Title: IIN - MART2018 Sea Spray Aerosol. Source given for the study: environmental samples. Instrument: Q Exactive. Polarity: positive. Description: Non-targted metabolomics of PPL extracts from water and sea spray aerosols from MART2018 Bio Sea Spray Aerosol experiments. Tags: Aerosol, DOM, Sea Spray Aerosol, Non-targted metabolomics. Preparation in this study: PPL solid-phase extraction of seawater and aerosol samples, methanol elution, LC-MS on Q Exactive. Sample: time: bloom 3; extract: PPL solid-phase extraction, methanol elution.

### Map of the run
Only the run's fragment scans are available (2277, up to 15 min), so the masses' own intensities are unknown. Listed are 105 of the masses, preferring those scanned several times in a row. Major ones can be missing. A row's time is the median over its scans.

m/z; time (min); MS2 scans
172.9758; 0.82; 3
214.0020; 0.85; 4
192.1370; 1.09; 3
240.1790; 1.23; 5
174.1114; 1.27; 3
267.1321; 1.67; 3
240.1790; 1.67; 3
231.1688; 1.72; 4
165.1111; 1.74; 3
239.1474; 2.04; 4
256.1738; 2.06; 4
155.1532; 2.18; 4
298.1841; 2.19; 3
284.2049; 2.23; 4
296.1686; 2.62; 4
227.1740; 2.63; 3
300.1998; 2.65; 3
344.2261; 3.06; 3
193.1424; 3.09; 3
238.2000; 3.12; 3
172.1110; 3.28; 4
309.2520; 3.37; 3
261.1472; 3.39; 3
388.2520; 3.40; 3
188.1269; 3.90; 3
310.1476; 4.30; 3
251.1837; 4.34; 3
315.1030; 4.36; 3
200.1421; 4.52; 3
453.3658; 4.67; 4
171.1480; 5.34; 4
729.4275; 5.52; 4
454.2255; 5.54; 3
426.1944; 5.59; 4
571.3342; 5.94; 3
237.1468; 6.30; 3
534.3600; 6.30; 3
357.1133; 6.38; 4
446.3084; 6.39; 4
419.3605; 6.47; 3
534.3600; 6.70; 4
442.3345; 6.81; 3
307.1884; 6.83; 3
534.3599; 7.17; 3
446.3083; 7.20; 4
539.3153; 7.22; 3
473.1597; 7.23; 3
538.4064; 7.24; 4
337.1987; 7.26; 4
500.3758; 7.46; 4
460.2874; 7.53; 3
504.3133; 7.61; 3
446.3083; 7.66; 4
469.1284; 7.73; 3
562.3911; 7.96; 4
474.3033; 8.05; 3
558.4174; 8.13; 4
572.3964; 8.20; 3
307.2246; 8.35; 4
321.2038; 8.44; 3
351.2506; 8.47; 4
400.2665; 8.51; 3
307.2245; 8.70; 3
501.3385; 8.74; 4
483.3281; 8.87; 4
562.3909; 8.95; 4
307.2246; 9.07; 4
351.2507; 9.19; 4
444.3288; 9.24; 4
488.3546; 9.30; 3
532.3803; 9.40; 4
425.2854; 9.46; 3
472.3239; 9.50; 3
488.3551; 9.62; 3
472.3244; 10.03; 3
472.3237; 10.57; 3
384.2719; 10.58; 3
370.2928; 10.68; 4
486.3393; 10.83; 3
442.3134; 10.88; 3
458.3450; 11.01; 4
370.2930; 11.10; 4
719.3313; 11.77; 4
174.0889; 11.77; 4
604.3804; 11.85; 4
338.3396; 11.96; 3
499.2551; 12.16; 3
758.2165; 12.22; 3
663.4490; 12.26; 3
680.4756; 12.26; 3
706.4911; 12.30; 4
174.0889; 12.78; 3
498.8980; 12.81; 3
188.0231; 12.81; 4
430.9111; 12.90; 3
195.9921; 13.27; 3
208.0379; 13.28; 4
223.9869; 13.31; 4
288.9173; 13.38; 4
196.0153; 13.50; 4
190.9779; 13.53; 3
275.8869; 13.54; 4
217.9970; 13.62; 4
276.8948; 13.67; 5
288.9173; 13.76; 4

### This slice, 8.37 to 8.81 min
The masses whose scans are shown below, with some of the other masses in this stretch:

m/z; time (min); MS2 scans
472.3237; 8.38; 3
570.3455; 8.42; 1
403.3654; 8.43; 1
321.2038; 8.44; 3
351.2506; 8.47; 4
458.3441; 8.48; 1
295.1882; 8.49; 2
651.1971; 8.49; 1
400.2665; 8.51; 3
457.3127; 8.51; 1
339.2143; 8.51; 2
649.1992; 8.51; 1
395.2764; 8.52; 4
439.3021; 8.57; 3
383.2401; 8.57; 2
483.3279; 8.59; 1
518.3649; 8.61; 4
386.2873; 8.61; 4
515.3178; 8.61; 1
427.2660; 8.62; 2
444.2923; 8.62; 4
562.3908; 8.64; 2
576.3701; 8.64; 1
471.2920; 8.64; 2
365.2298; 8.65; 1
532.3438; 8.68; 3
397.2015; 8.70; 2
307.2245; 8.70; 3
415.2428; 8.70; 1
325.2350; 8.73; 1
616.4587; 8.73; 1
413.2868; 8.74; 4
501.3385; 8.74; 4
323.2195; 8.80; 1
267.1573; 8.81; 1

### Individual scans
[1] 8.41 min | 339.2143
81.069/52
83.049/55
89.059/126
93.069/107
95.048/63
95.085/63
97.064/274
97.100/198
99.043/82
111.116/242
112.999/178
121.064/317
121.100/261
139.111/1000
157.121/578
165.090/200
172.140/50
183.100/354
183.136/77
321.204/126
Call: The ion is C19H31O5+. Estimated probability 1.00.
Assigned peaks:
  m/z 81.069 C6H9+
  m/z 83.049 C5H7O+
  m/z 93.069 C7H9+
  m/z 95.048 C6H7O+
  m/z 95.085 C7H11+
  m/z 97.064 C6H9O+
  m/z 97.100 C7H13+
  m/z 99.043 C5H7O2+
  m/z 111.116 C8H15+
  m/z 121.064 C8H9O+
  m/z 121.100 C9H13+
  m/z 139.111 C9H15O+
  m/z 157.121 C9H17O2+
  m/z 165.090 C10H13O2+
  m/z 183.100 C10H15O3+
  m/z 183.136 C11H19O2+
  m/z 321.204 C19H29O4+ (loss of H2O)

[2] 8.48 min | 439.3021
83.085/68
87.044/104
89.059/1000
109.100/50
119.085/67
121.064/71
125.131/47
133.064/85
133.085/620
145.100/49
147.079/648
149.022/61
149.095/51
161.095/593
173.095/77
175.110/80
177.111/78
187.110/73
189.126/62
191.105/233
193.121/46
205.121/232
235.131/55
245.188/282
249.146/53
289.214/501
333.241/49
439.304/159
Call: Ion C25H43O6+, likely [M+H]+ of C25H42O6; structure open. Estimated probability 0.97.
Assigned peaks:
  m/z 83.085 C6H11+
  m/z 87.044 C4H7O2+
  m/z 109.100 C8H13+
  m/z 119.085 C9H11+
  m/z 121.064 C8H9O+
  m/z 125.131 C9H17+
  m/z 133.064 C9H9O+
  m/z 145.100 C11H13+
  m/z 147.079 C10H11O+
  m/z 149.022 C8H5O3+
  m/z 149.095 C10H13O+
  m/z 161.095 C11H13O+
  m/z 173.095 C12H13O+
  m/z 175.110 C12H15O+
  m/z 187.110 C13H15O+
  m/z 189.126 C13H17O+
  m/z 191.105 C12H15O2+
  m/z 193.121 C12H17O2+
  m/z 205.121 C13H17O2+
  m/z 235.131 C14H19O3+
  m/z 245.188 C17H25O+
  m/z 249.146 C15H21O3+
  m/z 289.214 C19H29O2+
  m/z 333.241 C21H33O3+
  m/z 439.304 C25H43O6+ precursor

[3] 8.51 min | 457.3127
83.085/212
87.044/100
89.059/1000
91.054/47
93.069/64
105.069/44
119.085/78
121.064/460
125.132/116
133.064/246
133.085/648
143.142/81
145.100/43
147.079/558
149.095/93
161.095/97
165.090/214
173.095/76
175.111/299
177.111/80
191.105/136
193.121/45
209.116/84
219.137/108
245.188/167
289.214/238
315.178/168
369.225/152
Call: Ion C25H45O7+, likely [M+H]+ of C25H44O7; structure open. Estimated probability 0.90.
Assigned peaks:
  m/z 83.085 C6H11+
  m/z 87.044 C4H7O2+
  m/z 91.054 C7H7+
  m/z 93.069 C7H9+
  m/z 105.069 C8H9+
  m/z 119.085 C9H11+
  m/z 121.064 C8H9O+
  m/z 125.132 C9H17+
  m/z 133.064 C9H9O+
  m/z 143.142 C9H19O+
  m/z 145.100 C11H13+
  m/z 147.079 C10H11O+
  m/z 149.095 C10H13O+
  m/z 161.095 C11H13O+
  m/z 165.090 C10H13O2+
  m/z 173.095 C12H13O+
  m/z 175.111 C12H15O+
  m/z 191.105 C12H15O2+
  m/z 193.121 C12H17O2+
  m/z 209.116 C12H17O3+
  m/z 219.137 C14H19O2+
  m/z 245.188 C17H25O+
  m/z 315.178 C16H27O6+
  m/z 369.225 C20H33O6+ (loss of C5H12O)

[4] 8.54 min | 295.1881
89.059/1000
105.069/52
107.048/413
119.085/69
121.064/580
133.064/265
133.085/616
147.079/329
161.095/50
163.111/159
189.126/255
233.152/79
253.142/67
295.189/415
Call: The ion is C17H27O4+. Estimated probability 1.00.
Assigned peaks:
  m/z 105.069 C8H9+
  m/z 107.048 C7H7O+
  m/z 119.085 C9H11+
  m/z 121.064 C8H9O+
  m/z 133.064 C9H9O+
  m/z 147.079 C10H11O+
  m/z 161.095 C11H13O+
  m/z 163.111 C11H15O+
  m/z 189.126 C13H17O+
  m/z 233.152 C15H21O2+ (loss of C2H6O2)
  m/z 253.142 C14H21O4+ (loss of C3H6)
  m/z 295.189 C17H27O4+ precursor

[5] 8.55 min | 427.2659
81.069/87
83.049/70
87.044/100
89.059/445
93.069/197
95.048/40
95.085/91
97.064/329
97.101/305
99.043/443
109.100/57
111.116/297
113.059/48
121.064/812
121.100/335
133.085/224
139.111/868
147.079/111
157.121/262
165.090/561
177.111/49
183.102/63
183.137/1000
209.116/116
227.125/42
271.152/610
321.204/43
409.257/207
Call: The ion is C23H39O7+. Estimated probability 0.99.
Assigned peaks:
  m/z 81.069 C6H9+
  m/z 83.049 C5H7O+
  m/z 87.044 C4H7O2+
  m/z 89.059 C4H9O2+
  m/z 93.069 C7H9+
  m/z 95.048 C6H7O+
  m/z 95.085 C7H11+
  m/z 97.064 C6H9O+
  m/z 97.101 C7H13+
  m/z 99.043 C5H7O2+
  m/z 109.100 C8H13+
  m/z 111.116 C8H15+
  m/z 113.059 C6H9O2+
  m/z 121.064 C8H9O+
  m/z 121.100 C9H13+
  m/z 133.085 C6H13O3+
  m/z 139.111 C9H15O+
  m/z 147.079 C10H11O+
  m/z 157.121 C9H17O2+
  m/z 165.090 C10H13O2+
  m/z 177.111 C8H17O4+
  m/z 183.137 C11H19O2+
  m/z 209.116 C12H17O3+
  m/z 271.152 C14H23O5+
  m/z 321.204 C19H29O4+
  m/z 409.257 C23H37O6+ (loss of H2O)

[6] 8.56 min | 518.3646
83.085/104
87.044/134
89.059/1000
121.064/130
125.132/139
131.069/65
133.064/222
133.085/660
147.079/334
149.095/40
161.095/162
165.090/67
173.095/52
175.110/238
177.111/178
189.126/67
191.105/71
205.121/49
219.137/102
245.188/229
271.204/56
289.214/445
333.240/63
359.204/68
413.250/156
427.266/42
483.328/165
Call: Ion C27H52NO8+, likely [M+NH4]+ of C27H48O8; structure open. Estimated probability 0.98.
Assigned peaks:
  m/z 83.085 C6H11+
  m/z 87.044 C4H7O2+
  m/z 121.064 C8H9O+
  m/z 125.132 C9H17+
  m/z 131.069 C6H11O3+
  m/z 133.064 C9H9O+
  m/z 147.079 C10H11O+
  m/z 149.095 C10H13O+
  m/z 161.095 C11H13O+
  m/z 165.090 C10H13O2+
  m/z 173.095 C12H13O+
  m/z 175.110 C12H15O+
  m/z 189.126 C13H17O+
  m/z 191.105 C12H15O2+
  m/z 205.121 C13H17O2+
  m/z 219.137 C14H19O2+
  m/z 245.188 C17H25O+
  m/z 271.204 C19H27O+
  m/z 359.204 C18H31O7+
  m/z 483.328 C27H47O7+ (loss of H2O + NH3)

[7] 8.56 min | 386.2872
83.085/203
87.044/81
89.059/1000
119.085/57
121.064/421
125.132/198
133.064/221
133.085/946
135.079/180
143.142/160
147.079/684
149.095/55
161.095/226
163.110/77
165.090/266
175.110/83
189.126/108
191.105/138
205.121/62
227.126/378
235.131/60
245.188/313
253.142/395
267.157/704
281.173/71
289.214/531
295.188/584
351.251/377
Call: Ion C21H40NO5+, likely [M+NH4]+ of C21H36O5; structure open. Estimated probability 0.99.
Assigned peaks:
  m/z 83.085 C6H11+
  m/z 87.044 C4H7O2+
  m/z 119.085 C9H11+
  m/z 121.064 C8H9O+
  m/z 125.132 C9H17+
  m/z 133.064 C9H9O+
  m/z 135.079 C9H11O+
  m/z 143.142 C9H19O+
  m/z 147.079 C10H11O+
  m/z 149.095 C10H13O+
  m/z 161.095 C11H13O+
  m/z 163.110 C11H15O+
  m/z 165.090 C10H13O2+
  m/z 175.110 C12H15O+
  m/z 189.126 C13H17O+
  m/z 191.105 C12H15O2+
  m/z 205.121 C13H17O2+
  m/z 227.126 C12H19O4+
  m/z 289.214 C19H29O2+
  m/z 351.251 C21H35O4+ (loss of H2O + NH3)

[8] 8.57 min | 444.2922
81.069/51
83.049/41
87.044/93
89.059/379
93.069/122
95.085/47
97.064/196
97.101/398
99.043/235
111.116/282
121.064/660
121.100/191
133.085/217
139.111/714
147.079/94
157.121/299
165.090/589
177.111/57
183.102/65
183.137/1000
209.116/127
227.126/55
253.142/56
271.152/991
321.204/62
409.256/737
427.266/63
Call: Ion C23H42NO7+, likely [M+NH4]+ of C23H38O7; structure open. Estimated probability 0.99.
Assigned peaks:
  m/z 81.069 C6H9+
  m/z 83.049 C5H7O+
  m/z 87.044 C4H7O2+
  m/z 89.059 C4H9O2+
  m/z 93.069 C7H9+
  m/z 95.085 C7H11+
  m/z 97.064 C6H9O+
  m/z 97.101 C7H13+
  m/z 99.043 C5H7O2+
  m/z 111.116 C8H15+
  m/z 121.064 C8H9O+
  m/z 121.100 C9H13+
  m/z 133.085 C6H13O3+
  m/z 139.111 C9H15O+
  m/z 147.079 C10H11O+
  m/z 157.121 C9H17O2+
  m/z 165.090 C10H13O2+
  m/z 177.111 C8H17O4+
  m/z 183.137 C11H19O2+
  m/z 209.116 C12H17O3+
  m/z 227.126 C12H19O4+
  m/z 253.142 C14H21O4+
  m/z 271.152 C14H23O5+
  m/z 409.256 C23H37O6+ (loss of H2O + NH3)
  m/z 427.266 C23H39O7+ (loss of NH3)

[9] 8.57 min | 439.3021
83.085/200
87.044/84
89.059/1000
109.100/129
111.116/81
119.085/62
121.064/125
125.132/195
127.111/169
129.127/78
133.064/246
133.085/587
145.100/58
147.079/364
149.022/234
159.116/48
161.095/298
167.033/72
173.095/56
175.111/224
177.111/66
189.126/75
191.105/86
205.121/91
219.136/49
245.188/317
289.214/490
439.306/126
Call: The ion is C25H43O6+. Estimated probability 0.95.
Assigned peaks:
  m/z 83.085 C6H11+
  m/z 87.044 C4H7O2+
  m/z 109.100 C8H13+
  m/z 111.116 C8H15+
  m/z 119.085 C9H11+
  m/z 121.064 C8H9O+
  m/z 125.132 C9H17+
  m/z 127.111 C8H15O+
  m/z 129.127 C8H17O+
  m/z 133.064 C9H9O+
  m/z 145.100 C11H13+
  m/z 147.079 C10H11O+
  m/z 149.022 C8H5O3+
  m/z 159.116 C12H15+
  m/z 161.095 C11H13O+
  m/z 167.033 C8H7O4+
  m/z 173.095 C12H13O+
  m/z 175.111 C12H15O+
  m/z 189.126 C13H17O+
  m/z 191.105 C12H15O2+
  m/z 205.121 C13H17O2+
  m/z 219.136 C14H19O2+
  m/z 245.188 C17H25O+
  m/z 289.214 C19H29O2+
  m/z 439.306 C25H43O6+ precursor

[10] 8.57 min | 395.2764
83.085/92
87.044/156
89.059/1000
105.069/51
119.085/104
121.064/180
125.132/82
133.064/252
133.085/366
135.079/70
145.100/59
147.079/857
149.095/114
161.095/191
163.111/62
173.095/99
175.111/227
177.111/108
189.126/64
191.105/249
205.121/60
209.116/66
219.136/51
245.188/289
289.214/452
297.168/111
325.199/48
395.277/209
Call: The ion is C23H39O5+. Estimated probability 0.97.
Assigned peaks:
  m/z 83.085 C6H11+
  m/z 87.044 C4H7O2+
  m/z 105.069 C8H9+
  m/z 119.085 C9H11+
  m/z 121.064 C8H9O+
  m/z 125.132 C9H17+
  m/z 133.064 C9H9O+
  m/z 135.079 C9H11O+
  m/z 145.100 C11H13+
  m/z 147.079 C10H11O+
  m/z 149.095 C10H13O+
  m/z 161.095 C11H13O+
  m/z 163.111 C11H15O+
  m/z 173.095 C12H13O+
  m/z 175.111 C12H15O+
  m/z 189.126 C13H17O+
  m/z 191.105 C12H15O2+
  m/z 205.121 C13H17O2+
  m/z 209.116 C12H17O3+
  m/z 219.136 C14H19O2+
  m/z 245.188 C17H25O+
  m/z 289.214 C19H29O2+
  m/z 297.168 C16H25O5+ (loss of C7H14)
  m/z 325.199 C18H29O5+ (loss of C5H10)
  m/z 395.277 C23H39O5+ precursor

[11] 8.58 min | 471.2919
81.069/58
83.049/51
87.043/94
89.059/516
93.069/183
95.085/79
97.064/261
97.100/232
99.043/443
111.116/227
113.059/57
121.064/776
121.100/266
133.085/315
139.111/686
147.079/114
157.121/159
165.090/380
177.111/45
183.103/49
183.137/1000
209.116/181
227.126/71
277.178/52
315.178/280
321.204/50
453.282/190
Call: The ion is C25H43O8+. Estimated probability 0.98.
Assigned peaks:
  m/z 81.069 C6H9+
  m/z 83.049 C5H7O+
  m/z 87.043 C4H7O2+
  m/z 89.059 C4H9O2+
  m/z 93.069 C7H9+
  m/z 95.085 C7H11+
  m/z 97.064 C6H9O+
  m/z 97.100 C7H13+
  m/z 99.043 C5H7O2+
  m/z 111.116 C8H15+
  m/z 113.059 C6H9O2+
  m/z 121.064 C8H9O+
  m/z 121.100 C9H13+
  m/z 133.085 C6H13O3+
  m/z 139.111 C9H15O+
  m/z 147.079 C10H11O+
  m/z 157.121 C9H17O2+
  m/z 165.090 C10H13O2+
  m/z 177.111 C8H17O4+
  m/z 183.137 C11H19O2+
  m/z 209.116 C12H17O3+
  m/z 227.126 C12H19O4+
  m/z 277.178 C17H25O3+
  m/z 315.178 C16H27O6+
  m/z 321.204 C19H29O4+
  m/z 453.282 C25H41O7+ (loss of H2O)

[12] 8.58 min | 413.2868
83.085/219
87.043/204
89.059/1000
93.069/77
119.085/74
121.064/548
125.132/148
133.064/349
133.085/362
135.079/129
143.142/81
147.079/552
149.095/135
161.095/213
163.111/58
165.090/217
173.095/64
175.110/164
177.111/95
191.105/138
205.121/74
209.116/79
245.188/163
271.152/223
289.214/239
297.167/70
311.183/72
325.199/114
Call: Ion C23H41O6+, likely [M+H]+ of C23H40O6; structure open. Estimated probability 1.00.
Assigned peaks:
  m/z 83.085 C6H11+
  m/z 87.043 C4H7O2+
  m/z 93.069 C7H9+
  m/z 119.085 C9H11+
  m/z 121.064 C8H9O+
  m/z 125.132 C9H17+
  m/z 133.064 C9H9O+
  m/z 135.079 C9H11O+
  m/z 143.142 C9H19O+
  m/z 147.079 C10H11O+
  m/z 149.095 C10H13O+
  m/z 161.095 C11H13O+
  m/z 163.111 C11H15O+
  m/z 165.090 C10H13O2+
  m/z 173.095 C12H13O+
  m/z 175.110 C12H15O+
  m/z 191.105 C12H15O2+
  m/z 205.121 C13H17O2+
  m/z 209.116 C12H17O3+
  m/z 271.152 C14H23O5+
  m/z 297.167 C16H25O5+
  m/z 311.183 C17H27O5+
  m/z 325.199 C18H29O5+ (loss of C5H12O)

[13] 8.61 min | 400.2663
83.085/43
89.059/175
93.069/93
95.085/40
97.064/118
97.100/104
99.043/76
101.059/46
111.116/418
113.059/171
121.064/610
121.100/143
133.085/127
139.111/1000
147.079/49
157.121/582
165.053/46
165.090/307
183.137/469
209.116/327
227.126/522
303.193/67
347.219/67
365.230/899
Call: Ion C21H38NO6+, likely [M+NH4]+ of C21H34O6; structure open. Estimated probability 0.98.
Assigned peaks:
  m/z 83.085 C6H11+
  m/z 93.069 C7H9+
  m/z 95.085 C7H11+
  m/z 97.064 C6H9O+
  m/z 97.100 C7H13+
  m/z 99.043 C5H7O2+
  m/z 101.059 C5H9O2+
  m/z 111.116 C8H15+
  m/z 113.059 C6H9O2+
  m/z 121.064 C8H9O+
  m/z 121.100 C9H13+
  m/z 139.111 C9H15O+
  m/z 147.079 C10H11O+
  m/z 157.121 C9H17O2+
  m/z 165.053 C9H9O3+
  m/z 165.090 C10H13O2+
  m/z 183.137 C11H19O2+
  m/z 209.116 C12H17O3+
  m/z 227.126 C12H19O4+
  m/z 303.193 C19H27O3+
  m/z 347.219 C21H31O4+ (loss of 2 H2O + NH3)
  m/z 365.230 C21H33O5+ (loss of H2O + NH3)

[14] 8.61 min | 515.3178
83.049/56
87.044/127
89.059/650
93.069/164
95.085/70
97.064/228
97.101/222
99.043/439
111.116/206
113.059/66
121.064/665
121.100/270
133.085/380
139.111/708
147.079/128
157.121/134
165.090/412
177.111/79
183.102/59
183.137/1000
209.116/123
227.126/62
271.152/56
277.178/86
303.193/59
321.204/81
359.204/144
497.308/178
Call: The ion is C27H47O9+. Estimated probability 0.95.
Assigned peaks:
  m/z 83.049 C5H7O+
  m/z 87.044 C4H7O2+
  m/z 89.059 C4H9O2+
  m/z 93.069 C7H9+
  m/z 95.085 C7H11+
  m/z 97.064 C6H9O+
  m/z 97.101 C7H13+
  m/z 99.043 C5H7O2+
  m/z 111.116 C8H15+
  m/z 113.059 C6H9O2+
  m/z 121.064 C8H9O+
  m/z 121.100 C9H13+
  m/z 133.085 C6H13O3+
  m/z 139.111 C9H15O+
  m/z 147.079 C10H11O+
  m/z 157.121 C9H17O2+
  m/z 165.090 C10H13O2+
  m/z 177.111 C8H17O4+
  m/z 183.137 C11H19O2+
  m/z 209.116 C12H17O3+
  m/z 227.126 C12H19O4+
  m/z 271.152 C14H23O5+
  m/z 277.178 C17H25O3+
  m/z 321.204 C19H29O4+
  m/z 359.204 C18H31O7+
  m/z 497.308 C27H45O8+ (loss of H2O)

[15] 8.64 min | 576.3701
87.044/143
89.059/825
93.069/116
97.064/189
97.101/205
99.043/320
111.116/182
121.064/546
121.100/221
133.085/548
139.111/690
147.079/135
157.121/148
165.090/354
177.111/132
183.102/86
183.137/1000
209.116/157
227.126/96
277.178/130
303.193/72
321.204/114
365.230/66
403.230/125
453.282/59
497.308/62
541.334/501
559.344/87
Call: Ion C29H54NO10+, likely [M+NH4]+ of C29H50O10; structure open. Estimated probability 0.90.
Assigned peaks:
  m/z 87.044 C4H7O2+
  m/z 89.059 C4H9O2+
  m/z 93.069 C7H9+
  m/z 97.064 C6H9O+
  m/z 97.101 C7H13+
  m/z 99.043 C5H7O2+
  m/z 111.116 C8H15+
  m/z 121.064 C8H9O+
  m/z 121.100 C9H13+
  m/z 133.085 C6H13O3+
  m/z 139.111 C9H15O+
  m/z 147.079 C10H11O+
  m/z 157.121 C9H17O2+
  m/z 165.090 C10H13O2+
  m/z 177.111 C8H17O4+
  m/z 183.137 C11H19O2+
  m/z 209.116 C12H17O3+
  m/z 227.126 C12H19O4+
  m/z 277.178 C17H25O3+
  m/z 303.193 C19H27O3+
  m/z 403.230 C20H35O8+
  m/z 497.308 C27H45O8+
  m/z 541.334 C29H49O9+ (loss of H2O + NH3)
  m/z 559.344 C29H51O10+ (loss of NH3)

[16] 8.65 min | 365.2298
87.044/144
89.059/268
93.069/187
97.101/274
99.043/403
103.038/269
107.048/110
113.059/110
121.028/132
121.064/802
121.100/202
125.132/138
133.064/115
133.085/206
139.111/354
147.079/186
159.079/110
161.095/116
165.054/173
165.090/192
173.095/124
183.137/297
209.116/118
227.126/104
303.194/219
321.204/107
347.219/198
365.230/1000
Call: The ion is C21H33O5+. Estimated probability 0.99.
Assigned peaks:
  m/z 87.044 C4H7O2+
  m/z 93.069 C7H9+
  m/z 97.101 C7H13+
  m/z 99.043 C5H7O2+
  m/z 103.038 C4H7O3+
  m/z 107.048 C7H7O+
  m/z 113.059 C6H9O2+
  m/z 121.028 C7H5O2+
  m/z 121.064 C8H9O+
  m/z 121.100 C9H13+
  m/z 125.132 C9H17+
  m/z 133.064 C9H9O+
  m/z 139.111 C9H15O+
  m/z 147.079 C10H11O+
  m/z 159.079 C11H11O+
  m/z 161.095 C11H13O+
  m/z 165.054 C9H9O3+
  m/z 165.090 C10H13O2+
  m/z 173.095 C12H13O+
  m/z 183.137 C11H19O2+
  m/z 209.116 C12H17O3+
  m/z 227.126 C12H19O4+
  m/z 303.194 C19H27O3+ (loss of C2H6O2)
  m/z 321.204 C19H29O4+ (loss of C2H4O)
  m/z 347.219 C21H31O4+ (loss of H2O)
  m/z 365.230 C21H33O5+ precursor

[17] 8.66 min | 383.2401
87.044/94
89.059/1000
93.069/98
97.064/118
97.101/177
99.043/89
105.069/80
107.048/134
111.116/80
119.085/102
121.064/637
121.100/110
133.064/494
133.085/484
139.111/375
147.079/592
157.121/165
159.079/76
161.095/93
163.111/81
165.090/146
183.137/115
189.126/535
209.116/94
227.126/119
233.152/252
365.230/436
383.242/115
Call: Comes out with scan 13, and together they fit one molecule, C21H34O6, as [M+NH4]+ there and [M+H]+ here. So this ion is probably C21H35O6+.
Assigned peaks:
  m/z 87.044 C4H7O2+
  m/z 93.069 C7H9+
  m/z 97.064 C6H9O+
  m/z 97.101 C7H13+
  m/z 99.043 C5H7O2+
  m/z 105.069 C8H9+
  m/z 107.048 C7H7O+
  m/z 111.116 C8H15+
  m/z 119.085 C9H11+
  m/z 121.064 C8H9O+
  m/z 121.100 C9H13+
  m/z 133.064 C9H9O+
  m/z 139.111 C9H15O+
  m/z 147.079 C10H11O+
  m/z 157.121 C9H17O2+
  m/z 159.079 C11H11O+
  m/z 161.095 C11H13O+
  m/z 163.111 C11H15O+
  m/z 165.090 C10H13O2+
  m/z 183.137 C11H19O2+
  m/z 189.126 C13H17O+
  m/z 209.116 C12H17O3+
  m/z 227.126 C12H19O4+
  m/z 233.152 C15H21O2+
  m/z 365.230 C21H33O5+ (loss of H2O)
  m/z 383.242 C21H35O6+ precursor

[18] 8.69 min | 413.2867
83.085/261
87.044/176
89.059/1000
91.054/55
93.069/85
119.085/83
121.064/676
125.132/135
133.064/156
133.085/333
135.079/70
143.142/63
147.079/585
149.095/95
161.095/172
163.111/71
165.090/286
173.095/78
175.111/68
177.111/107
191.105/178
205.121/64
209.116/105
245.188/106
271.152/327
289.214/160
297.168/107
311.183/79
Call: Ion C23H41O6+, likely [M+H]+ of C23H40O6; structure open. Estimated probability 1.00.
Assigned peaks:
  m/z 83.085 C6H11+
  m/z 87.044 C4H7O2+
  m/z 91.054 C7H7+
  m/z 93.069 C7H9+
  m/z 119.085 C9H11+
  m/z 121.064 C8H9O+
  m/z 125.132 C9H17+
  m/z 133.064 C9H9O+
  m/z 135.079 C9H11O+
  m/z 143.142 C9H19O+
  m/z 147.079 C10H11O+
  m/z 149.095 C10H13O+
  m/z 161.095 C11H13O+
  m/z 163.111 C11H15O+
  m/z 165.090 C10H13O2+
  m/z 173.095 C12H13O+
  m/z 175.111 C12H15O+
  m/z 191.105 C12H15O2+
  m/z 205.121 C13H17O2+
  m/z 209.116 C12H17O3+
  m/z 271.152 C14H23O5+
  m/z 297.168 C16H25O5+
  m/z 311.183 C17H27O5+

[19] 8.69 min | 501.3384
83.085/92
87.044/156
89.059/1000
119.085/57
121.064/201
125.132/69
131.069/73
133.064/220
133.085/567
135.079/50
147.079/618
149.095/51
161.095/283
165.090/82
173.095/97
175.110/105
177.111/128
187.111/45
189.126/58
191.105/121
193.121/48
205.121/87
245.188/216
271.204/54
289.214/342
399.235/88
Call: Ion C27H49O8+, likely [M+H]+ of C27H48O8; structure open. Estimated probability 0.97.
Assigned peaks:
  m/z 83.085 C6H11+
  m/z 87.044 C4H7O2+
  m/z 119.085 C9H11+
  m/z 121.064 C8H9O+
  m/z 125.132 C9H17+
  m/z 131.069 C6H11O3+
  m/z 133.064 C9H9O+
  m/z 135.079 C9H11O+
  m/z 147.079 C10H11O+
  m/z 149.095 C10H13O+
  m/z 161.095 C11H13O+
  m/z 165.090 C10H13O2+
  m/z 173.095 C12H13O+
  m/z 175.110 C12H15O+
  m/z 187.111 C13H15O+
  m/z 189.126 C13H17O+
  m/z 191.105 C12H15O2+
  m/z 193.121 C12H17O2+
  m/z 205.121 C13H17O2+
  m/z 245.188 C17H25O+
  m/z 271.204 C19H27O+
  m/z 399.235 C21H35O7+

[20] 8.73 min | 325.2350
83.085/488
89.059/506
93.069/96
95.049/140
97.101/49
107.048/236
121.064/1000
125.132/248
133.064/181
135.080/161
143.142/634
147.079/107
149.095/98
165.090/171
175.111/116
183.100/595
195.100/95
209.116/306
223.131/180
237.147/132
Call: Ion C19H33O4+, likely [M+H]+ of C19H32O4; structure open. Estimated probability 1.00.
Assigned peaks:
  m/z 83.085 C6H11+
  m/z 93.069 C7H9+
  m/z 95.049 C6H7O+
  m/z 97.101 C7H13+
  m/z 107.048 C7H7O+
  m/z 121.064 C8H9O+
  m/z 125.132 C9H17+
  m/z 133.064 C9H9O+
  m/z 135.080 C9H11O+
  m/z 143.142 C9H19O+
  m/z 147.079 C10H11O+
  m/z 149.095 C10H13O+
  m/z 165.090 C10H13O2+
  m/z 175.111 C12H15O+
  m/z 183.100 C10H15O3+
  m/z 195.100 C11H15O3+
  m/z 209.116 C12H17O3+
  m/z 223.131 C13H19O3+
  m/z 237.147 C14H21O3+ (loss of C5H12O)

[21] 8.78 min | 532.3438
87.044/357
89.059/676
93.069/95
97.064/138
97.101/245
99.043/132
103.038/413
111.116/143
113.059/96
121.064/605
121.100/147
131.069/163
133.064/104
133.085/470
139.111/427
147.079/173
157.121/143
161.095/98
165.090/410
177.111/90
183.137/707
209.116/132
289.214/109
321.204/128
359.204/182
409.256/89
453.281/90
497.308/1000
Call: Ion C27H50NO9+, likely [M+NH4]+ of C27H46O9; structure open. Estimated probability 0.93.
Assigned peaks:
  m/z 87.044 C4H7O2+
  m/z 89.059 C4H9O2+
  m/z 93.069 C7H9+
  m/z 97.064 C6H9O+
  m/z 97.101 C7H13+
  m/z 99.043 C5H7O2+
  m/z 103.038 C4H7O3+
  m/z 111.116 C8H15+
  m/z 113.059 C6H9O2+
  m/z 121.064 C8H9O+
  m/z 121.100 C9H13+
  m/z 131.069 C6H11O3+
  m/z 133.064 C9H9O+
  m/z 133.085 C6H13O3+
  m/z 139.111 C9H15O+
  m/z 147.079 C10H11O+
  m/z 157.121 C9H17O2+
  m/z 161.095 C11H13O+
  m/z 165.090 C10H13O2+
  m/z 177.111 C8H17O4+
  m/z 183.137 C11H19O2+
  m/z 209.116 C12H17O3+
  m/z 289.214 C19H29O2+
  m/z 359.204 C18H31O7+
  m/z 453.281 C25H41O7+
  m/z 497.308 C27H45O8+ (loss of H2O + NH3)

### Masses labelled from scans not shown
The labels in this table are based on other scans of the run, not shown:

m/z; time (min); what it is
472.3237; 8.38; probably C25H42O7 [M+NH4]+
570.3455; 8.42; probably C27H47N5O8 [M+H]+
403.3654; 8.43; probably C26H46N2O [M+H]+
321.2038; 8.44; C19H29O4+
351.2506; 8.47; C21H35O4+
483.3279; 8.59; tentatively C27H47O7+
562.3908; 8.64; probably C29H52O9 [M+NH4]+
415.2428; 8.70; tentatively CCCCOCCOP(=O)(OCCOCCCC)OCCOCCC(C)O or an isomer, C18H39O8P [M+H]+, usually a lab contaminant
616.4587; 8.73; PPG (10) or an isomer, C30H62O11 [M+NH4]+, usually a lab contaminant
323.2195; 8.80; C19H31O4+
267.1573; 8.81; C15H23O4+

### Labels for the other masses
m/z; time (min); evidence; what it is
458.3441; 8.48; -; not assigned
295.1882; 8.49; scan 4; C17H27O4+, in a PEG-type series, so probably a contaminant
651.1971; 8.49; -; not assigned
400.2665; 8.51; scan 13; probably C21H34O6 [M+NH4]+
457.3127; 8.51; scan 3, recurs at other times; probably C25H44O7 [M+H]+ (perhaps background, or a peak's tail)
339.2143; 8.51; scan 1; C19H31O5+, in a PEG-type series, so probably a contaminant
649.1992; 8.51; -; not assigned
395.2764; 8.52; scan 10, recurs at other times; C23H39O5+ (perhaps background, or a peak's tail)
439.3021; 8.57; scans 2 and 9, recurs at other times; probably C25H42O6 [M+H]+ (perhaps background, or a peak's tail)
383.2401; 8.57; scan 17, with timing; probably [M+H]+ of the molecule that gives 400.2665 (C21H34O6)
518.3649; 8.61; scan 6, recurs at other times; probably C27H48O8 [M+NH4]+ (perhaps background, or a peak's tail)
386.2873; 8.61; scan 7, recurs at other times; probably C21H36O5 [M+NH4]+ (perhaps background, or a peak's tail)
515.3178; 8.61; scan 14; C27H47O9+, in a PEG-type series, so probably a contaminant
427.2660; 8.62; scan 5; C23H39O7+, in a PEG-type series, so probably a contaminant
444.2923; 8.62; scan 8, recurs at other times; probably C23H38O7 [M+NH4]+ (perhaps background, or a peak's tail)
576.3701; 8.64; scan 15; probably C29H50O10 [M+NH4]+
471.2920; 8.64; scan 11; C25H43O8+, in a PEG-type series, so probably a contaminant
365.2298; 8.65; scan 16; C21H33O5+
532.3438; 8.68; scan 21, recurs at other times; probably C27H46O9 [M+NH4]+ (perhaps background, or a peak's tail)
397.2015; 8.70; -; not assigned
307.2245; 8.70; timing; probably [M+H-H2O]+ of the molecule that gives 325.2350 (C19H32O4)
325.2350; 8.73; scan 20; probably C19H32O4 [M+H]+
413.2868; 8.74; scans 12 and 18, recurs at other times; probably C23H40O6 [M+H]+ (perhaps background, or a peak's tail)
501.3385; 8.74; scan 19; probably C27H48O8 [M+H]+

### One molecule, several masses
- At 8.51 min, 2 masses probably come from one molecule, C21H34O6: 400.2665 [M+NH4]+ and 383.2401 [M+H]+.
- At 8.73 min, 2 masses probably come from one molecule, C19H32O4: 325.2350 [M+H]+ and 307.2245 [M+H-H2O]+.